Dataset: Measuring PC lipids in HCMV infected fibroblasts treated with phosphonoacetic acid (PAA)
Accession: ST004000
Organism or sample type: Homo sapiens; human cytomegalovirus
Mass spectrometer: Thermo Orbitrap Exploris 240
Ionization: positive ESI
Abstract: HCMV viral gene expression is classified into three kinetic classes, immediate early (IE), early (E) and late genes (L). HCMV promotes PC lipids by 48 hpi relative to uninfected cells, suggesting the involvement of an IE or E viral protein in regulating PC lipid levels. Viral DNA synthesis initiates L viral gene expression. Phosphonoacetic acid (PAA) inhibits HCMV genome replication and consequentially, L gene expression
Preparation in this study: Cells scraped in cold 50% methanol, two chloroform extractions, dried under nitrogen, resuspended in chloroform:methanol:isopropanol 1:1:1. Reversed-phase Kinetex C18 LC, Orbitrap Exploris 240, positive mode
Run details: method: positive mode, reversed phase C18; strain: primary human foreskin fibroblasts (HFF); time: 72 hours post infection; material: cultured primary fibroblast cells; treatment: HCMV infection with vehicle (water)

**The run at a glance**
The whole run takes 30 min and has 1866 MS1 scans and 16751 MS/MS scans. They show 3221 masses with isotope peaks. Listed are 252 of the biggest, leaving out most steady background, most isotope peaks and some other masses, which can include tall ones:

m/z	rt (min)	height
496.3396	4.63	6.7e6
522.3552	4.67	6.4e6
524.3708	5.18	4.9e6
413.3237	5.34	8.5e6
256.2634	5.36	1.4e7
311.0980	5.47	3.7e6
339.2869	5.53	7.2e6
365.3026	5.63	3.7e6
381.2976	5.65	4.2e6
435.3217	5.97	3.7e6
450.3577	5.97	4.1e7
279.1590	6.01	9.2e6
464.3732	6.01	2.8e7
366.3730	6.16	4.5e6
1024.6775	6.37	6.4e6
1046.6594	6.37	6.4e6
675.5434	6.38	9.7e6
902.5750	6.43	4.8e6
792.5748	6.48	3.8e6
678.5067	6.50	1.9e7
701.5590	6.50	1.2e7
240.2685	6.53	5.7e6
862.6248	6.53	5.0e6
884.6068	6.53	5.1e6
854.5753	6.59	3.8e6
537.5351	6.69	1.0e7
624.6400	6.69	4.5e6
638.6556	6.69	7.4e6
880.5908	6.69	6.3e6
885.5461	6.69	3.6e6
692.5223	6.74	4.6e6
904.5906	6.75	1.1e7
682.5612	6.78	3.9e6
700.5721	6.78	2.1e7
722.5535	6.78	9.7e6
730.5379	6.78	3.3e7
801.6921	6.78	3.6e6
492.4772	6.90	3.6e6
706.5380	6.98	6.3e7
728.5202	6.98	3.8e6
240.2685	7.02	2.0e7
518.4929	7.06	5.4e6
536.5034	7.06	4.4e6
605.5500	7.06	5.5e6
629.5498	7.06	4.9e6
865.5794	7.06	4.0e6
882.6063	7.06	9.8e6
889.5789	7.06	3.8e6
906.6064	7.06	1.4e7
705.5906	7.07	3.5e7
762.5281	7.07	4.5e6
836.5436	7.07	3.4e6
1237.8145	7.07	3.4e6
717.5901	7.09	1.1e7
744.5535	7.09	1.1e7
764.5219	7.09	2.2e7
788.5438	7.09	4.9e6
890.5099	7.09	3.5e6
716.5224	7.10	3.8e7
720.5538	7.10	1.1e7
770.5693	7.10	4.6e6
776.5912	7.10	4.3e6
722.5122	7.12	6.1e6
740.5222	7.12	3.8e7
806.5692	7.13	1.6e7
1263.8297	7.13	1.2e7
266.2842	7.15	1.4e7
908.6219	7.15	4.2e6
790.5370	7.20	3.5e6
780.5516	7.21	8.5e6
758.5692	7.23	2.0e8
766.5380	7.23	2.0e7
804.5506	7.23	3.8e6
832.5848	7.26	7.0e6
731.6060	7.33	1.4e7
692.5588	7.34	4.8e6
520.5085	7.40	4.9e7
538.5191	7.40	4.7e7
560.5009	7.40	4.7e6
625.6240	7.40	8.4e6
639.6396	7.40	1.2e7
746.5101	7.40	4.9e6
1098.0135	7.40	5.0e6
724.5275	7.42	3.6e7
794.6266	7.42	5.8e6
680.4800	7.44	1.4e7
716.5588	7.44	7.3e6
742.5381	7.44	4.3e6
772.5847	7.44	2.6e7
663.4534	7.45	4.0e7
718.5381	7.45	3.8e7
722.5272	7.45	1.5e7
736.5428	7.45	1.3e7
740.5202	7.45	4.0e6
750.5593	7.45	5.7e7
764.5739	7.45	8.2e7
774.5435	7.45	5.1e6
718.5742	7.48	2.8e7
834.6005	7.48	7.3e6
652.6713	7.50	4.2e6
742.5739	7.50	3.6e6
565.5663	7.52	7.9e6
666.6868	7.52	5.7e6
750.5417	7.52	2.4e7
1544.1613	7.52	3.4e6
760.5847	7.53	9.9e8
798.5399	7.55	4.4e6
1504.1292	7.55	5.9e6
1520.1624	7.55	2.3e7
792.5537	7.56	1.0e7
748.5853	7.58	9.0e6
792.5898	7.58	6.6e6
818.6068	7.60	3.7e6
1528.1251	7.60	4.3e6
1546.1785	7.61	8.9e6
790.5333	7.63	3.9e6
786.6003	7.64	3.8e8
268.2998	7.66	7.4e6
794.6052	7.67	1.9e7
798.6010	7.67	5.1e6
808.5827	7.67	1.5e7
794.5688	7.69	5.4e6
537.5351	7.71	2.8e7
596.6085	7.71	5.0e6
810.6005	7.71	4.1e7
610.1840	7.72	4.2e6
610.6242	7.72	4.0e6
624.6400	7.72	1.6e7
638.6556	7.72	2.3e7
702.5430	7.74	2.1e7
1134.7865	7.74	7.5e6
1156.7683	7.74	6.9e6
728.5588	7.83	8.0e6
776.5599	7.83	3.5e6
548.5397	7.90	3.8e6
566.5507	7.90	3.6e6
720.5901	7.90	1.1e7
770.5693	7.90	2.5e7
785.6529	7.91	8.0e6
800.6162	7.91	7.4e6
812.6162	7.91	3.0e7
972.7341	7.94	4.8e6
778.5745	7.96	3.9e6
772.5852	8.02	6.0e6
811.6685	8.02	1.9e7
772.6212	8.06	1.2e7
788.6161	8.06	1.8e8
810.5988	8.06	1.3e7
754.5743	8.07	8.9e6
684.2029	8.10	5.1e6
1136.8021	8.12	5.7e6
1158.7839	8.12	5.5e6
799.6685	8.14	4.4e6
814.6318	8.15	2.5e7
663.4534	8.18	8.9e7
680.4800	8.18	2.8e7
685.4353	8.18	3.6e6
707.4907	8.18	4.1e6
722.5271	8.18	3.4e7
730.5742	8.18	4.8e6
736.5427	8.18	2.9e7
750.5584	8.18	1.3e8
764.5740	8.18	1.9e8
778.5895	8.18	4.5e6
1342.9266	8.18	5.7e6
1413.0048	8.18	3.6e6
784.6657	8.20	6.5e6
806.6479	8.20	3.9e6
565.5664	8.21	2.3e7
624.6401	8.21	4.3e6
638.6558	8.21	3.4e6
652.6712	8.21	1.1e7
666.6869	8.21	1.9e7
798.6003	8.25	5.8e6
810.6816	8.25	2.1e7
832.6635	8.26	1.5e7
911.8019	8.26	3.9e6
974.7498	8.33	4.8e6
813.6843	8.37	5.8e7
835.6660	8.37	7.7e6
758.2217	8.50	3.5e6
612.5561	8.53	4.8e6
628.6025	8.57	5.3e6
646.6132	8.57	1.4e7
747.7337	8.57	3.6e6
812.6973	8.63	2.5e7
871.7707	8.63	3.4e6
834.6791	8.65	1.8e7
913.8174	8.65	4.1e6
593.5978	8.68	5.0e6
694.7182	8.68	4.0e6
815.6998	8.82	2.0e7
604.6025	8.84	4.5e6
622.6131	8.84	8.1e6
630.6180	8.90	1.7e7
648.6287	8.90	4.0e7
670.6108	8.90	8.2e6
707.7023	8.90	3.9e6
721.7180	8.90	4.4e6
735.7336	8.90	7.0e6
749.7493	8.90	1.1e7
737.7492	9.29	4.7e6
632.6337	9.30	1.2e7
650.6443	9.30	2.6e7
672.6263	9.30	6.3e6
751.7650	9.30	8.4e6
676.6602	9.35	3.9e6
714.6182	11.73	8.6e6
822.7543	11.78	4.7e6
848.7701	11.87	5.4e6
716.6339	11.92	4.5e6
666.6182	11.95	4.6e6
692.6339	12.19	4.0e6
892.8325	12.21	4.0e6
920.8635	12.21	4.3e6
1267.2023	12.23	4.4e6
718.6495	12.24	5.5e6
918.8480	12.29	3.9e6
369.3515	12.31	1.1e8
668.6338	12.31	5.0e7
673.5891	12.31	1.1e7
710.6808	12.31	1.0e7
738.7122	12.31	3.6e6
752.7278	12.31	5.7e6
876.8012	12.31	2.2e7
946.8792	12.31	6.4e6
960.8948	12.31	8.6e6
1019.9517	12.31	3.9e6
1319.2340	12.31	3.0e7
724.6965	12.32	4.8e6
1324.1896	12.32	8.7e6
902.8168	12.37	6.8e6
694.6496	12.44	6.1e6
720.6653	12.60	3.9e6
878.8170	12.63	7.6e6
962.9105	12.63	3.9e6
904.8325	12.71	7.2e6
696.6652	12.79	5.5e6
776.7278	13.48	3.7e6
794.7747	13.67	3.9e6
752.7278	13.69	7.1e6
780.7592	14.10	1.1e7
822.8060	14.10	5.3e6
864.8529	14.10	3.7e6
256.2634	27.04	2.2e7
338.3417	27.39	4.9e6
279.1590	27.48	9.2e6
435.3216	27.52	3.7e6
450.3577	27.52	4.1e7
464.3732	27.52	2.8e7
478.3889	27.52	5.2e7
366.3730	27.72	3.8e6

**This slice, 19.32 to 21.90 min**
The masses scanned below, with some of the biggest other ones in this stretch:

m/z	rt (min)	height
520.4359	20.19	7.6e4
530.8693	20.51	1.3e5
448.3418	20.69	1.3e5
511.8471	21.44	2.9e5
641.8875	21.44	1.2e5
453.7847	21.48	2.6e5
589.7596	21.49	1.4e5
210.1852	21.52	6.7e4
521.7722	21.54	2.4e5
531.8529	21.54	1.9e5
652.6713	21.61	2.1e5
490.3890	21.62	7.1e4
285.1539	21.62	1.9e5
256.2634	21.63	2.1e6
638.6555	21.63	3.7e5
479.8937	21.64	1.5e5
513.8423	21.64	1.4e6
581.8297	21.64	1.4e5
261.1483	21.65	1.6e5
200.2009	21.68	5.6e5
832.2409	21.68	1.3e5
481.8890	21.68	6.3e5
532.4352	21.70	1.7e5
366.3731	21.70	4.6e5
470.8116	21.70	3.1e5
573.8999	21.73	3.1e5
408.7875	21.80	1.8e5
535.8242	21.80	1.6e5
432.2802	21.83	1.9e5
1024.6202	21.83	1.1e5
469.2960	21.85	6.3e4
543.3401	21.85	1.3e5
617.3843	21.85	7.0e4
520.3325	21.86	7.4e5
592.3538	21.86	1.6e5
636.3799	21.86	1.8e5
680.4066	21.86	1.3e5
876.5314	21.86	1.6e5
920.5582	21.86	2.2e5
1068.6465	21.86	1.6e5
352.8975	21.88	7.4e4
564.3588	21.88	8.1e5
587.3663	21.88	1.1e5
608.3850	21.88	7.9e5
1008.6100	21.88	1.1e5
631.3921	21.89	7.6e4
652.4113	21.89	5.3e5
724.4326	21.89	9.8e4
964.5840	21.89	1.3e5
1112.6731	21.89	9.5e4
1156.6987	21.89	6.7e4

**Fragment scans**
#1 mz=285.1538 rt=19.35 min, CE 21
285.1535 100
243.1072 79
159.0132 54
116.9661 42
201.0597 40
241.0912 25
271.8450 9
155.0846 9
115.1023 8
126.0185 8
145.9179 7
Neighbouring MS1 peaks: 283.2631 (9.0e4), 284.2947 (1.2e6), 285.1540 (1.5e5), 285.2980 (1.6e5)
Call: Precursor loses C3H6 to 243.1072. The spectrum may be mixed.

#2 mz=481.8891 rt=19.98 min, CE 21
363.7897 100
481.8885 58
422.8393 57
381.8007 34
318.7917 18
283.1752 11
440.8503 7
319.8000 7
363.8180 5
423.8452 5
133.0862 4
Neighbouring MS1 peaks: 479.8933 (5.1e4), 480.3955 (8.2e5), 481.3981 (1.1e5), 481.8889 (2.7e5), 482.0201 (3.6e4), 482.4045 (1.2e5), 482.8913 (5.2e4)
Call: Reads as inorganic or metal-containing ion.

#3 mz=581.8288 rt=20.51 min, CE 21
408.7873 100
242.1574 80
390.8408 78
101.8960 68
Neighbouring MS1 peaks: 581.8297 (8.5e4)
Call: Reads as inorganic or metal-containing ion.

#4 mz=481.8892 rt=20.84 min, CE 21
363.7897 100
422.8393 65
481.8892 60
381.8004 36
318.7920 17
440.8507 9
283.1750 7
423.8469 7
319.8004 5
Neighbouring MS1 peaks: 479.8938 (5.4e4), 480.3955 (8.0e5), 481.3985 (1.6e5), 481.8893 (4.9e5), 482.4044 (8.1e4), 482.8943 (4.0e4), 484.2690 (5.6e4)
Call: Reads as inorganic or metal-containing ion.

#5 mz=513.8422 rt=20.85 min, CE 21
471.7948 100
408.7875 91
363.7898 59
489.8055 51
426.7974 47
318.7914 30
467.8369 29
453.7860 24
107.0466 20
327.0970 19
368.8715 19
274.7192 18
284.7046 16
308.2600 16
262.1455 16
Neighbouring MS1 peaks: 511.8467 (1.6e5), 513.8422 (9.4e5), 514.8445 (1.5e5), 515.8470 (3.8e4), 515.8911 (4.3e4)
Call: Reads as inorganic or metal-containing ion.

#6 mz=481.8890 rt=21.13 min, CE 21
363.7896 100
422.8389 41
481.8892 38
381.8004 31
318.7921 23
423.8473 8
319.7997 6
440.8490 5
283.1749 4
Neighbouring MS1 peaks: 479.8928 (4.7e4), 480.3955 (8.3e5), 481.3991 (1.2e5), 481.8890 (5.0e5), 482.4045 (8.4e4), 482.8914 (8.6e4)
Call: Reads as inorganic or metal-containing ion.

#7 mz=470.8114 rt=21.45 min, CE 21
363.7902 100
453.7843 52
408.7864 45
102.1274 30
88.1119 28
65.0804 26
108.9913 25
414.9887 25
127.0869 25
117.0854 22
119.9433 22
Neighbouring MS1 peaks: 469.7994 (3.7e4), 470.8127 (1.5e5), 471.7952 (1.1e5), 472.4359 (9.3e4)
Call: Precursor loses NH3 to 453.7843.

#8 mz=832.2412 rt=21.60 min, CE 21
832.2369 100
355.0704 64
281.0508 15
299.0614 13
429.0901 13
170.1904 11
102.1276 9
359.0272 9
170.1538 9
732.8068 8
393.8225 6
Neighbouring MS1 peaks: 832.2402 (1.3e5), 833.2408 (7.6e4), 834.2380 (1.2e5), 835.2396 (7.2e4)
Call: Unknown.

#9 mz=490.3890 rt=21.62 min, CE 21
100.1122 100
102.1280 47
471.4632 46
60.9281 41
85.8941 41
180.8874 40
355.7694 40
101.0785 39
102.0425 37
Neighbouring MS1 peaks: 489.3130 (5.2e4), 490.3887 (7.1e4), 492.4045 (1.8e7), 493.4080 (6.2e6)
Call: Likely formula C30H51NO4 ([M+H]+, ion C30H52NO4+). Some main peaks are unassigned, so the spectrum may be mixed.

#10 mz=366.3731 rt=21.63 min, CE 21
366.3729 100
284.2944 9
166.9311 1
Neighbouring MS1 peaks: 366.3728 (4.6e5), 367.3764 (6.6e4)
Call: Ion formula C24H48NO+; adduct and structure open. This scan alone may not settle the call.
Structure candidates for C24H47NO [M+H]+, most likely first:
N-cyclohexyloctadecanamide, CCCCCCCCCCCCCCCCCC(=O)NC1CCCCC1 0.07
N-(3-ethylcyclobutyl)octadecanamide, CCCCCCCCCCCCCCCCCC(=O)NC1CC(CC)C1 0.03
other 0.90
Peaks:
284.2944 = C18H38NO+ (C6H10 lost)
366.3729 = C24H48NO+ (precursor)

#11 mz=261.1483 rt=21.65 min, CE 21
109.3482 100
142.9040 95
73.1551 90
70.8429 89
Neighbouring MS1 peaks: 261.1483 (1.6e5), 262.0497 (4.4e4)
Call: Best ion formula, uncertain: C16H21O3+. This scan alone may not settle the call. Some main peaks are unassigned, so the spectrum may be mixed.

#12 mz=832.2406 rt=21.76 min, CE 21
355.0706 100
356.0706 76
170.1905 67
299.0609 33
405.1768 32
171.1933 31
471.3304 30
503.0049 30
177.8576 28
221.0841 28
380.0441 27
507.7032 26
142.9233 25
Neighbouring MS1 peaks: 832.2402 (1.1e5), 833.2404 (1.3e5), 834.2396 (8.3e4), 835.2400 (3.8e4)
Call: Reads as siloxane background ion. This scan alone may not settle the call.

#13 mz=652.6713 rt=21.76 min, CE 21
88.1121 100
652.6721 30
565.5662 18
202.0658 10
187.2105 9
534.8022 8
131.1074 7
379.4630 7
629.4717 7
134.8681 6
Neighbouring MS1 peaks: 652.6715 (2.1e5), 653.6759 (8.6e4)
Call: Tentative formulas, best first: C41H86N3O2+ 0.18.

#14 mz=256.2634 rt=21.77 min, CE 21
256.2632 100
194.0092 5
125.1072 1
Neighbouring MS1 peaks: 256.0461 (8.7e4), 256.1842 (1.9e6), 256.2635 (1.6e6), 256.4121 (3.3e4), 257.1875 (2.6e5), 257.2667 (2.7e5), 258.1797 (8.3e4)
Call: Ion formula C16H34NO+; adduct and structure open. Possibly formed in the source. The spectrum may be mixed.

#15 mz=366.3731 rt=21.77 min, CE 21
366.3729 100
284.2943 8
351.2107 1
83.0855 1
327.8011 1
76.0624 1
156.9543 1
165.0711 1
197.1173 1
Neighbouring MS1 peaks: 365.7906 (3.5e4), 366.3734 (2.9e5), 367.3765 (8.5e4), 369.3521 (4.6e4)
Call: Best ion formula, uncertain: C24H48NO+.
Structure candidates for C24H47NO [M+H]+, most likely first:
N-cyclohexyloctadecanamide, CCCCCCCCCCCCCCCCCC(=O)NC1CCCCC1 0.18
other 0.82
Peaks:
83.0855 = C6H11+
284.2943 = C18H38NO+ (C6H10 lost)
366.3729 = C24H48NO+ (precursor)

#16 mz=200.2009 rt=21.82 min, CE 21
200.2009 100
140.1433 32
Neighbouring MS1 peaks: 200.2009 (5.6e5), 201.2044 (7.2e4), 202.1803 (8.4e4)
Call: Likely formula C12H25NO ([M+H]+, ion C12H26NO+).
Peaks:
140.1433 = C9H18N+ (C3H8O lost)
200.2009 = C12H26NO+ (precursor)

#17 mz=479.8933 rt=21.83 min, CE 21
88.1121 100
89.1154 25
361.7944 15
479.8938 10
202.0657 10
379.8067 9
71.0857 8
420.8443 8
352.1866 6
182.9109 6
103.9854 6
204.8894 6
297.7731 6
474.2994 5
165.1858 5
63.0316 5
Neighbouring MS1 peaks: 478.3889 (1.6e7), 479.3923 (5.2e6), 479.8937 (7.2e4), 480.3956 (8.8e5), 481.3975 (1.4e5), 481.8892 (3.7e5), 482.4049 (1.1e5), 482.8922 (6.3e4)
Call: Not annotated. The spectrum may be mixed.

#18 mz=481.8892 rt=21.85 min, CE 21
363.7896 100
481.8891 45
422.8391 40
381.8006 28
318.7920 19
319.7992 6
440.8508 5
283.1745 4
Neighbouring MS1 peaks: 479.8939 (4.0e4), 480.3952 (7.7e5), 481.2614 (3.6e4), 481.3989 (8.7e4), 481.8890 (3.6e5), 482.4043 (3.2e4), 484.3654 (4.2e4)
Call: Reads as inorganic or metal-containing ion.

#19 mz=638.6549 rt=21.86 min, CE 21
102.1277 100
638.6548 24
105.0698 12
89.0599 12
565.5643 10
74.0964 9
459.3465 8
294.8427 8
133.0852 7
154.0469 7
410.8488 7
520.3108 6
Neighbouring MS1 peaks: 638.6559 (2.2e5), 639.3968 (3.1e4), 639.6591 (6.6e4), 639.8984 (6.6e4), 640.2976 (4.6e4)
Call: Tentative formulas, best first: C40H84N3O2+ 0.18.

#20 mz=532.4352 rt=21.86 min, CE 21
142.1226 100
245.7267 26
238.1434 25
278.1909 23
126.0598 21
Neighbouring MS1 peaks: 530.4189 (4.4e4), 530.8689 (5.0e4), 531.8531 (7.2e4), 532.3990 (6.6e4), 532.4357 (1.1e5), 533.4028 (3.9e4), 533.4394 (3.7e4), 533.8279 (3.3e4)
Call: Tentative formulas, best first: C33H58NO4+ 0.57. Assuming C33H58NO4+: fragment formulas: 278.1909 C20H24N+, 238.1434 C13H20NO3+, 142.1226 C8H16NO+. The spectrum may be mixed.

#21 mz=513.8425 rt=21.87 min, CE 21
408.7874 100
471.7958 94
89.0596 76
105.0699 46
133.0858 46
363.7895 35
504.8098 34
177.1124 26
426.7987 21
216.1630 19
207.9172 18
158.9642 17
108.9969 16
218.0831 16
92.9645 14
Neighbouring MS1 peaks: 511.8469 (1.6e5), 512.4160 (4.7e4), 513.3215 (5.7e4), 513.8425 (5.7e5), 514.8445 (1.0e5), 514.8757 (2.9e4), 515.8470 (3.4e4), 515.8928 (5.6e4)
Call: Reads as inorganic or metal-containing ion. This scan alone may not settle the call.

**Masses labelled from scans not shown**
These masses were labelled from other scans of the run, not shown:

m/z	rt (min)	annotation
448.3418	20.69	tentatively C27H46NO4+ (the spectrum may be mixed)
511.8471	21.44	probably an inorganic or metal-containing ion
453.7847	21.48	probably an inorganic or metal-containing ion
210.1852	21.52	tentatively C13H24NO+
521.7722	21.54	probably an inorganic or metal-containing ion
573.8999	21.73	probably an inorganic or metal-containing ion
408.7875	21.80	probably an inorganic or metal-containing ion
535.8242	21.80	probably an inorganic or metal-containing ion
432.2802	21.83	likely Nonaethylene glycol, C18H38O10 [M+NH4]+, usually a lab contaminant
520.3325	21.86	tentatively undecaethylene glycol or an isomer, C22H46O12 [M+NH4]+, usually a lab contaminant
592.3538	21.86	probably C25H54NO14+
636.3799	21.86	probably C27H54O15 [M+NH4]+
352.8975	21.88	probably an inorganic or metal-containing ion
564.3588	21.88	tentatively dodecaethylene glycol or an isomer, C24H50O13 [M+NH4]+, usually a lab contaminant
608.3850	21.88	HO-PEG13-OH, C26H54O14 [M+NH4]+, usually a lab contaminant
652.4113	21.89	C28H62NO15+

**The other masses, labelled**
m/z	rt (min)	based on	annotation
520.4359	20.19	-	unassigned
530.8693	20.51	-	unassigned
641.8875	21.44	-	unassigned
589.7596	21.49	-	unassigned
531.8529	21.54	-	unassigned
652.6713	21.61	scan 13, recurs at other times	unassigned (perhaps background, or a peak's tail)
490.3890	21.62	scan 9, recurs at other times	probably C30H51NO4 [M+H]+ (the spectrum may be mixed) (perhaps background, or a peak's tail)
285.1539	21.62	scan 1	unassigned
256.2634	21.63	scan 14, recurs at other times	probably C16H34NO+ (the spectrum may be mixed) (perhaps background, or a peak's tail)
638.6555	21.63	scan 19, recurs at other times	unassigned (perhaps background, or a peak's tail)
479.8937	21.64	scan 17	unassigned
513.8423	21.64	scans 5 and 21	probably an inorganic or metal-containing ion
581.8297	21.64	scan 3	probably an inorganic or metal-containing ion
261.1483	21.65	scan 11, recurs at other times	tentatively C16H21O3+ (the spectrum may be mixed) (perhaps background, or a peak's tail)
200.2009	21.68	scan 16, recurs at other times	probably C12H25NO [M+H]+ (perhaps background, or a peak's tail)
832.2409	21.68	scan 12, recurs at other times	probably a siloxane background ion (perhaps background, or a peak's tail)
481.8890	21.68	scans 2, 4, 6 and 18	probably an inorganic or metal-containing ion
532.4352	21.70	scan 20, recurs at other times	unassigned (perhaps background, or a peak's tail)
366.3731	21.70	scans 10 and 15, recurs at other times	probably C24H48NO+ (perhaps background, or a peak's tail)
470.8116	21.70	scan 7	unassigned
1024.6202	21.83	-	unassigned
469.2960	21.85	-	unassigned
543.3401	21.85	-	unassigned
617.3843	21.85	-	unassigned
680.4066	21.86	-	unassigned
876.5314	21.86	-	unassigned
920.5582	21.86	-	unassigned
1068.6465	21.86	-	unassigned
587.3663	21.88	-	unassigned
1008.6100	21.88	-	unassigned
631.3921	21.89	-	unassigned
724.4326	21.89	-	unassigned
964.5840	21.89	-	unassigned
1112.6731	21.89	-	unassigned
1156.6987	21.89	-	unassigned